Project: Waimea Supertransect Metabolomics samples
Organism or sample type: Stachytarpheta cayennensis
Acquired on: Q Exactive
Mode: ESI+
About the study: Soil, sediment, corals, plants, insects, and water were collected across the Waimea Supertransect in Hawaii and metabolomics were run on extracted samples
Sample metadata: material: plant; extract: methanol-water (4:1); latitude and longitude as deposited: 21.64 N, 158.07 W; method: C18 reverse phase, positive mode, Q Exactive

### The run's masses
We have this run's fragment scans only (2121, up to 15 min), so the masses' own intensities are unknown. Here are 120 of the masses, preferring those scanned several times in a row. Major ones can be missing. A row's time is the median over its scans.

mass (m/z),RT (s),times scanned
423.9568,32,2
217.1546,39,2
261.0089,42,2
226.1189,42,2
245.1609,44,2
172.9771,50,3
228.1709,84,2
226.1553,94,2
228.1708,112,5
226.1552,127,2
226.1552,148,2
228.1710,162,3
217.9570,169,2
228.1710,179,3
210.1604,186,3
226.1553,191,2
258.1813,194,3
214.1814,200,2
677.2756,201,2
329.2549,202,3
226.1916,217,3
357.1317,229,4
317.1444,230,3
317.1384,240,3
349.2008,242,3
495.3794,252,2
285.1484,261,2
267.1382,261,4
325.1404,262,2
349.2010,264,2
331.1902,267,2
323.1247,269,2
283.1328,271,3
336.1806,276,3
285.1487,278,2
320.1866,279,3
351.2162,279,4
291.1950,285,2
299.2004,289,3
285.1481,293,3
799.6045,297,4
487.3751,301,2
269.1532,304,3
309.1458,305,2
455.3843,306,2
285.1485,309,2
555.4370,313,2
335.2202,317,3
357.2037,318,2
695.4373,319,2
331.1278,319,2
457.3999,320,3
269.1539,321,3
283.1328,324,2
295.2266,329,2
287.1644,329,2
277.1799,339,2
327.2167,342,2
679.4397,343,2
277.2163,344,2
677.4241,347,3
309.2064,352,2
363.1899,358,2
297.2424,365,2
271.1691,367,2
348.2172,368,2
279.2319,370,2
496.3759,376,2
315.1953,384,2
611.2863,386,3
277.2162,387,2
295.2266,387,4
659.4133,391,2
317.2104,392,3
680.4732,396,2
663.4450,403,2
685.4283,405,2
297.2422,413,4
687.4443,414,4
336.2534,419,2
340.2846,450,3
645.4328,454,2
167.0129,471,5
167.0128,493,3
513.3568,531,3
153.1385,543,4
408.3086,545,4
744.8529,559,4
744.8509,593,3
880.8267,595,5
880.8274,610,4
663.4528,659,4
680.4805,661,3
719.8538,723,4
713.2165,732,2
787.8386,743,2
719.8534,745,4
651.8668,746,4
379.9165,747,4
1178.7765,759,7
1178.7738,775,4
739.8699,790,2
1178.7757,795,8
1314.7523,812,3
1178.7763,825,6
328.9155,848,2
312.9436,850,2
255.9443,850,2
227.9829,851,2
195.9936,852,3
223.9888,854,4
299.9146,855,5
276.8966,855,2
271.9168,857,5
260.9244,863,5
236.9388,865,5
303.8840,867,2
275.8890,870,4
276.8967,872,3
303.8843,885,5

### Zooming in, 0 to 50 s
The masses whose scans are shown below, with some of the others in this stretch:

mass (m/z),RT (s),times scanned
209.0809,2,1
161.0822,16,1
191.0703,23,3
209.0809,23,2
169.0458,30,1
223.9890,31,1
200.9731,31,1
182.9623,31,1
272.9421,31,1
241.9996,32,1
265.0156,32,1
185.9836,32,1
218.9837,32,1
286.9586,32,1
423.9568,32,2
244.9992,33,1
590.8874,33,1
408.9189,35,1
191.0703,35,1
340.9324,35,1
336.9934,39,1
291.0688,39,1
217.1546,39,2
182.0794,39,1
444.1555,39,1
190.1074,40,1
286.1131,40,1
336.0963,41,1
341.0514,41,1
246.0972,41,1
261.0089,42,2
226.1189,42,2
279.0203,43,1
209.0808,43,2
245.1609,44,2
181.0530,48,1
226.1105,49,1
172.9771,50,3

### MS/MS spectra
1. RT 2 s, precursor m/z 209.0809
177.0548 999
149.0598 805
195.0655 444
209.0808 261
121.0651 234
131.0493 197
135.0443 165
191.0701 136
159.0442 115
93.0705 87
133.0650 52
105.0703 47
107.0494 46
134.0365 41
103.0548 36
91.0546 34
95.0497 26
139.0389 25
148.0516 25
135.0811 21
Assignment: Ion formula C11H13O4+; adduct and structure open.
Peak assignments:
  m/z 93.0705 C7H9+
  m/z 105.0703 C8H9+
  m/z 107.0494 C7H7O+
  m/z 121.0651 C8H9O+
  m/z 131.0493 C9H7O+
  m/z 133.0650 C9H9O+
  m/z 135.0443 C8H7O2+
  m/z 149.0598 C9H9O2+
  m/z 159.0442 C10H7O2+
  m/z 177.0548 C10H9O3+
  m/z 191.0701 C11H11O3+
  m/z 195.0655 C10H11O4+
  m/z 209.0808 precursor

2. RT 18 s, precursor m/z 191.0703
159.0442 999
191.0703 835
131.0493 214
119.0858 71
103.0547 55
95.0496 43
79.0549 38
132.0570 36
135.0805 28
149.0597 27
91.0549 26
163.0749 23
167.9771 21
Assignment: Ion formula C11H11O3+; adduct and structure open.
Peak assignments:
  m/z 95.0496 C6H7O+
  m/z 103.0547 C8H7+
  m/z 119.0858 C9H11+
  m/z 131.0493 C9H7O+
  m/z 159.0442 C10H7O2+
  m/z 191.0703 precursor

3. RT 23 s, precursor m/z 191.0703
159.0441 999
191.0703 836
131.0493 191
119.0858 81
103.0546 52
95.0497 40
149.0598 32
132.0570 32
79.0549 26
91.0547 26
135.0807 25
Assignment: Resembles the [M+H-H2O]+ spectrum of Sinapyl alcohol (COc1cc(C=CCO)cc(OC)c1O, m/z 193.0859); the precursor differs by -H2. Ion formula C11H11O3+. The scaffold is a hypothesis.
Peak assignments:
  m/z 79.0549 C6H7+
  m/z 91.0547 C7H7+
  m/z 95.0497 C6H7O+
  m/z 103.0546 C8H7+
  m/z 119.0858 C9H11+
  m/z 131.0493 C9H7O+
  m/z 135.0807 C9H11O+
  m/z 149.0598 C9H9O2+
  m/z 159.0441 C10H7O2+
  m/z 191.0703 precursor

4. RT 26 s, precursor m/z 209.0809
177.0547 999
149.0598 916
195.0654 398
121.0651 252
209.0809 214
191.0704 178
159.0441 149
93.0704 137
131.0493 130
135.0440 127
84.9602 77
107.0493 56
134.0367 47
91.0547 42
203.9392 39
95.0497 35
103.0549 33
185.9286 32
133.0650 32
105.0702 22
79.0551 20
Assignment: Ion formula C11H13O4+; adduct and structure open.
Peak assignments:
  m/z 91.0547 C7H7+
  m/z 93.0704 C7H9+
  m/z 107.0493 C7H7O+
  m/z 121.0651 C8H9O+
  m/z 131.0493 C9H7O+
  m/z 135.0440 C8H7O2+
  m/z 149.0598 C9H9O2+
  m/z 159.0441 C10H7O2+
  m/z 177.0547 C10H9O3+
  m/z 191.0704 C11H11O3+
  m/z 195.0654 C10H11O4+
  m/z 209.0809 precursor

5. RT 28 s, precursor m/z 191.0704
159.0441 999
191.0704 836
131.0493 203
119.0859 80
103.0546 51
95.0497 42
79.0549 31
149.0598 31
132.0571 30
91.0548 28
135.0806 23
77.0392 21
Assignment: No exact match. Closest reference: Sinapyl alcohol, COc1cc(C=CCO)cc(OC)c1O ([M+H-H2O]+ 193.0859), shifted by -2.0157 (-H2). Ion formula C11H11O3+. The formula is firmer than the structure.
Peak assignments:
  m/z 77.0392 C6H5+
  m/z 79.0549 C6H7+
  m/z 91.0548 C7H7+
  m/z 95.0497 C6H7O+
  m/z 103.0546 C8H7+
  m/z 119.0859 C9H11+
  m/z 131.0493 C9H7O+
  m/z 135.0806 C9H11O+
  m/z 149.0598 C9H9O2+
  m/z 159.0441 C10H7O2+
  m/z 191.0704 precursor

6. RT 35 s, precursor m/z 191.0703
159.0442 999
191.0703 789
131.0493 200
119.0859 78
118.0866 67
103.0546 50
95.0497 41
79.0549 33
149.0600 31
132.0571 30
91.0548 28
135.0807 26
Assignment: Ion formula C11H11O3+; adduct and structure open.
Peak assignments:
  m/z 95.0497 C6H7O+
  m/z 103.0546 C8H7+
  m/z 119.0859 C9H11+
  m/z 131.0493 C9H7O+
  m/z 159.0442 C10H7O2+
  m/z 191.0703 precursor

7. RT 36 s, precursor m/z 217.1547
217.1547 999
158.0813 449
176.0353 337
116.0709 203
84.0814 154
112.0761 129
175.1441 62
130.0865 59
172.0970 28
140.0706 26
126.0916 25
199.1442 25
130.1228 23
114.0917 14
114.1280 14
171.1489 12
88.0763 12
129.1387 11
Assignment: Ion formula C10H21N2O3+; adduct and structure open. Class: Carboxylic acids and derivatives.
Peak assignments:
  m/z 84.0814 C5H10N+
  m/z 112.0761 C6H10NO+
  m/z 116.0709 C5H10NO2+
  m/z 126.0916 C7H12NO+
  m/z 130.0865 C6H12NO2+
  m/z 130.1228 C7H16NO+
  m/z 140.0706 C7H10NO2+
  m/z 158.0813 C7H12NO3+
  m/z 172.0970 C8H14NO3+
  m/z 175.1441 C8H19N2O2+
  m/z 199.1442 C10H19N2O2+
  m/z 217.1547 precursor

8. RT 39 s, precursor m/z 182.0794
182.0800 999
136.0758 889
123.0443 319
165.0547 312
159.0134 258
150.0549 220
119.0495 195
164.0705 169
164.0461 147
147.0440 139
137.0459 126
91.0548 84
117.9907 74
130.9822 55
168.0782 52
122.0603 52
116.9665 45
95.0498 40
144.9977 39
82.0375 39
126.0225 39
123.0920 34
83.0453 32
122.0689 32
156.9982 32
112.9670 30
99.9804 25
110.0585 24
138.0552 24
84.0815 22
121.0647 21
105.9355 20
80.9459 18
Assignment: Ion formula probably C7H13NNaO3+. Another ion of the same compound would help confirm this.

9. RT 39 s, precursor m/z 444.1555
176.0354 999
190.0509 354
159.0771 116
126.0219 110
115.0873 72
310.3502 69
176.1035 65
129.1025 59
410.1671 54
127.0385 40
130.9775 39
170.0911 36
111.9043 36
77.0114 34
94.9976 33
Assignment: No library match. Ranked ion formulas (unconfirmed): C25H22N3O5+ 0.60. If right, neutral C25H21N3O5, [M+H]+. Under C25H22N3O5+: assigned ions: 190.0509 C10H8NO3+, 176.0354 C9H6NO3+, 159.0771 C6H11N2O3+, 127.0385 C6H7O3+, 115.0873 C5H11N2O+.

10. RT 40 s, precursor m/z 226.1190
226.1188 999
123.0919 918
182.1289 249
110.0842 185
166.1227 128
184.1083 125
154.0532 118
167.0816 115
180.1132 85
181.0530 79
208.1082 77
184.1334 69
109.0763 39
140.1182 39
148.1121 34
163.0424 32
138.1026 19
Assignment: Likely formula C10H15N3O3 ([M+H]+, ion C10H16N3O3+). Class: Carboxylic acids and derivatives.
Structure candidates for C10H15N3O3 [M+H]+, most likely first:
  14% CC(=O)NC(Cc1cnc(C)n1C)C(=O)O (in silico)
  3% CC(=O)NC(Cc1c(C)ncn1C)C(=O)O (in silico)
  83% something else
Peak assignments:
  m/z 109.0763 C6H9N2+
  m/z 123.0919 C7H11N2+
  m/z 140.1182 C7H14N3+
  m/z 154.0532 C10H6N2+•
  m/z 167.0816 C8H11N2O2+
  m/z 180.1132 C9H14N3O+
  m/z 182.1289 C9H16N3O+
  m/z 184.1083 C8H14N3O2+
  m/z 208.1082 C10H14N3O2+
  m/z 226.1188 precursor

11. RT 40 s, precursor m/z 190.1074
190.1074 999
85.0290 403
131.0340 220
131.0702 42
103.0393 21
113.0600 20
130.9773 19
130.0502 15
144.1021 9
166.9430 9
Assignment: Ion formula C8H16NO4+; adduct and structure open.
Peak assignments:
  m/z 85.0290 C4H5O2+
  m/z 103.0393 C4H7O3+
  m/z 113.0600 C6H9O2+
  m/z 131.0340 C5H7O4+
  m/z 131.0702 C6H11O3+
  m/z 190.1074 precursor

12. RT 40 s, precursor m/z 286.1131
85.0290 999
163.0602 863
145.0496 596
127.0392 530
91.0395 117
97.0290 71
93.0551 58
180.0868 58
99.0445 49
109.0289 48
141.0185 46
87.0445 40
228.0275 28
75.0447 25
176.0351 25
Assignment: Likely formula C9H16O9 ([M+NH4]+, ion C9H20NO9+).
Peak assignments:
  m/z 85.0290 C4H5O2+
  m/z 87.0445 C4H7O2+
  m/z 91.0395 C3H7O3+
  m/z 93.0551 C3H9O3+
  m/z 97.0290 C5H5O2+
  m/z 99.0445 C5H7O2+
  m/z 109.0289 C6H5O2+
  m/z 127.0392 C6H7O3+
  m/z 141.0185 C6H5O4+
  m/z 145.0496 C6H9O4+
  m/z 163.0602 C6H11O5+
  m/z 180.0868 C6H14NO5+

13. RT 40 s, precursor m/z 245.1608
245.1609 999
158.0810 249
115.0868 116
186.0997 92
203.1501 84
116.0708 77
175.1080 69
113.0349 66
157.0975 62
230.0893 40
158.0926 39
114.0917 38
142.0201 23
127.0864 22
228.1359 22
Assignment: Likely formula C10H20N4O3 ([M+H]+, ion C10H21N4O3+). Class: Carboxylic acids and derivatives.
Structure candidates for C10H20N4O3 [M+H]+, most likely first:
  11% CC(=O)NC(CCCNC(=N)N(C)C)C(=O)O (in silico)
  7% CCNC(N)=NCCCC(NC(C)=O)C(=O)O
  4% CN=C(NC)NCCCC(NC(C)=O)C(=O)O (in silico)
  78% something else
Peak assignments:
  m/z 113.0349 C4H5N2O2+
  m/z 114.0917 C6H12NO+
  m/z 115.0868 C5H11N2O+
  m/z 116.0708 C5H10NO2+
  m/z 127.0864 C6H11N2O+
  m/z 157.0975 C7H13N2O2+
  m/z 158.0810 C7H12NO3+
  m/z 158.0926 C6H12N3O2+
  m/z 175.1080 C7H15N2O3+
  m/z 203.1501 C8H19N4O2+
  m/z 228.1359 C10H18N3O3+
  m/z 245.1609 precursor

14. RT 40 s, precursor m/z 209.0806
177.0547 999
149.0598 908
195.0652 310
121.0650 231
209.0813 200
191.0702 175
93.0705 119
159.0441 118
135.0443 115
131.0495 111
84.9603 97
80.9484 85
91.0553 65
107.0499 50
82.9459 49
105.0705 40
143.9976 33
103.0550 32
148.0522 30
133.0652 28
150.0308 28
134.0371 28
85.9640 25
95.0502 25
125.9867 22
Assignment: Ion formula C11H13O4+; adduct and structure open.
Peak assignments:
  m/z 91.0553 C7H7+
  m/z 93.0705 C7H9+
  m/z 105.0705 C8H9+
  m/z 107.0499 C7H7O+
  m/z 121.0650 C8H9O+
  m/z 131.0495 C9H7O+
  m/z 135.0443 C8H7O2+
  m/z 149.0598 C9H9O2+
  m/z 159.0441 C10H7O2+
  m/z 177.0547 C10H9O3+
  m/z 191.0702 C11H11O3+
  m/z 195.0652 C10H11O4+
  m/z 209.0813 precursor

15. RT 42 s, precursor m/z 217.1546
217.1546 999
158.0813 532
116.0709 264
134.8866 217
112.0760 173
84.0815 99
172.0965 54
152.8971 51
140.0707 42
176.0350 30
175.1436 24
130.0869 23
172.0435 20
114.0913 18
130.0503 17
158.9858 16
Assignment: Ion formula C10H21N2O3+; adduct and structure open. Class: Carboxylic acids and derivatives.
Peak assignments:
  m/z 84.0815 C5H10N+
  m/z 112.0760 C6H10NO+
  m/z 116.0709 C5H10NO2+
  m/z 130.0869 C6H12NO2+
  m/z 140.0707 C7H10NO2+
  m/z 158.0813 C7H12NO3+
  m/z 172.0965 C8H14NO3+
  m/z 175.1436 C8H19N2O2+
  m/z 217.1546 precursor

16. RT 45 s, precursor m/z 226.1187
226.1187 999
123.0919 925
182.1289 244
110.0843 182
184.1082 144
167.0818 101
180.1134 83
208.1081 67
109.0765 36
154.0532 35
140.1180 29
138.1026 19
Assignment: Likely formula C10H15N3O3 ([M+H]+, ion C10H16N3O3+). Class: Carboxylic acids and derivatives.
Structure candidates for C10H15N3O3 [M+H]+, most likely first:
  14% CC(=O)NC(Cc1cnc(C)n1C)C(=O)O (in silico)
  3% CC(=O)NC(Cc1c(C)ncn1C)C(=O)O (in silico)
  83% something else
Peak assignments:
  m/z 123.0919 C7H11N2+
  m/z 167.0818 C8H11N2O2+
  m/z 180.1134 C9H14N3O+
  m/z 182.1289 C9H16N3O+
  m/z 184.1082 C8H14N3O2+
  m/z 208.1081 C10H14N3O2+
  m/z 226.1187 precursor

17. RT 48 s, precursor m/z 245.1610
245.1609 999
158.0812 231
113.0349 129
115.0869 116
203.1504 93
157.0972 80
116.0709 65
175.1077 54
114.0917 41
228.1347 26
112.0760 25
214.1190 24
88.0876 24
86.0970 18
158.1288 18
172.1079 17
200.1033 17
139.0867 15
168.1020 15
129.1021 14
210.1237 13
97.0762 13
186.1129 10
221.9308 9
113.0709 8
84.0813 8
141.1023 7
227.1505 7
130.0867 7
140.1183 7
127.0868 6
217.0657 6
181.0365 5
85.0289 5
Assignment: Likely formula C10H20N4O3 ([M+H]+, ion C10H21N4O3+). Class: Carboxylic acids and derivatives.
Structure candidates for C10H20N4O3 [M+H]+, most likely first:
  11% CC(=O)NC(CCCNC(=N)N(C)C)C(=O)O (in silico)
  7% CCNC(N)=NCCCC(NC(C)=O)C(=O)O
  4% CN=C(NC)NCCCC(NC(C)=O)C(=O)O (in silico)
  78% something else
Peak assignments:
  m/z 86.0970 C5H12N+
  m/z 88.0876 C3H10N3+
  m/z 97.0762 C5H9N2+
  m/z 112.0760 C6H10NO+
  m/z 113.0349 C4H5N2O2+
  m/z 114.0917 C6H12NO+
  m/z 115.0869 C5H11N2O+
  m/z 116.0709 C5H10NO2+
  m/z 129.1021 C6H13N2O+
  m/z 139.0867 C7H11N2O+
  m/z 157.0972 C7H13N2O2+
  m/z 158.0812 C7H12NO3+
  m/z 158.1288 C7H16N3O+
  m/z 168.1020 C9H14NO2+
  m/z 172.1079 C7H14N3O2+
  m/z 175.1077 C7H15N2O3+
  m/z 186.1129 C9H16NO3+
  m/z 200.1033 C8H14N3O3+
  m/z 203.1504 C8H19N4O2+
  m/z 210.1237 C10H16N3O2+
  m/z 214.1190 C9H16N3O3+
  m/z 228.1347 C10H18N3O3+
  m/z 245.1609 precursor

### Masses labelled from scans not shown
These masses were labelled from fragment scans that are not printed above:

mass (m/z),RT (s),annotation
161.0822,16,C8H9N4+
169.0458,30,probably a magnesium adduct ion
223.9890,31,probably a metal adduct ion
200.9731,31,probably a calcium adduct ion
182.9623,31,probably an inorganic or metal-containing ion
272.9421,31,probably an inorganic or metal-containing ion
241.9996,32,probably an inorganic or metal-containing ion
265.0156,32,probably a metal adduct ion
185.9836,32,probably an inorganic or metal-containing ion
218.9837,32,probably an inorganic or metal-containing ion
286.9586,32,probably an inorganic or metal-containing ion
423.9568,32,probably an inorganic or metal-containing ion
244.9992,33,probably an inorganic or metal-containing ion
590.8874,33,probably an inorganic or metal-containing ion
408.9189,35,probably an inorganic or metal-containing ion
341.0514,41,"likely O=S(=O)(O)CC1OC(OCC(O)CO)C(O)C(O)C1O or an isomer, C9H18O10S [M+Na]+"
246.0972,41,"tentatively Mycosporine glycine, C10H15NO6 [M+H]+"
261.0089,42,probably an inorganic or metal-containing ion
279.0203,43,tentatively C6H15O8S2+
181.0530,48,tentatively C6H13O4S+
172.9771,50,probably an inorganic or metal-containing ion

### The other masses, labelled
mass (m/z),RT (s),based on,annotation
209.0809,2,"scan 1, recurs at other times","C11H13O4+ (perhaps background, or a peak's tail)"
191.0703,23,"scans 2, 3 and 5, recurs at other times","C11H11O3+ (perhaps background, or a peak's tail)"
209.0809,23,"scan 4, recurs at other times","C11H13O4+ (perhaps background, or a peak's tail)"
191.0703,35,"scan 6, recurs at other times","C11H11O3+ (perhaps background, or a peak's tail)"
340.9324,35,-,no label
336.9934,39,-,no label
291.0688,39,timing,probably [M+Na]+ of the molecule that gives 286.1131 (C9H16O9)
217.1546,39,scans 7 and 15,C10H21N2O3+
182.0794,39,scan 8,tentatively C7H13NNaO3+
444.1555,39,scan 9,no label
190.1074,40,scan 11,C8H16NO4+
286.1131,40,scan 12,probably C9H16O9 [M+NH4]+
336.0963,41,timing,probably [M+NH4]+ of the molecule that gives 341.0514 (likely O=S(=O)(O)CC1OC(OCC(O)CO)C(O)C(O)C1O or an isomer)
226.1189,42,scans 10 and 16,probably C10H15N3O3 [M+H]+
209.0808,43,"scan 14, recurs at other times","C11H13O4+ (perhaps background, or a peak's tail)"
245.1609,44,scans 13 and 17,probably C10H20N4O3 [M+H]+
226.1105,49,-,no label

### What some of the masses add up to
- At 40 s, 2 masses probably come from one molecule, C9H16O9: 286.1131 [M+NH4]+ and 291.0688 [M+Na]+.
- At 41 s, 2 masses probably come from one molecule, likely O=S(=O)(O)CC1OC(OCC(O)CO)C(O)C(O)C1O or an isomer (C9H18O10S): 341.0514 [M+Na]+ and 336.0963 [M+NH4]+.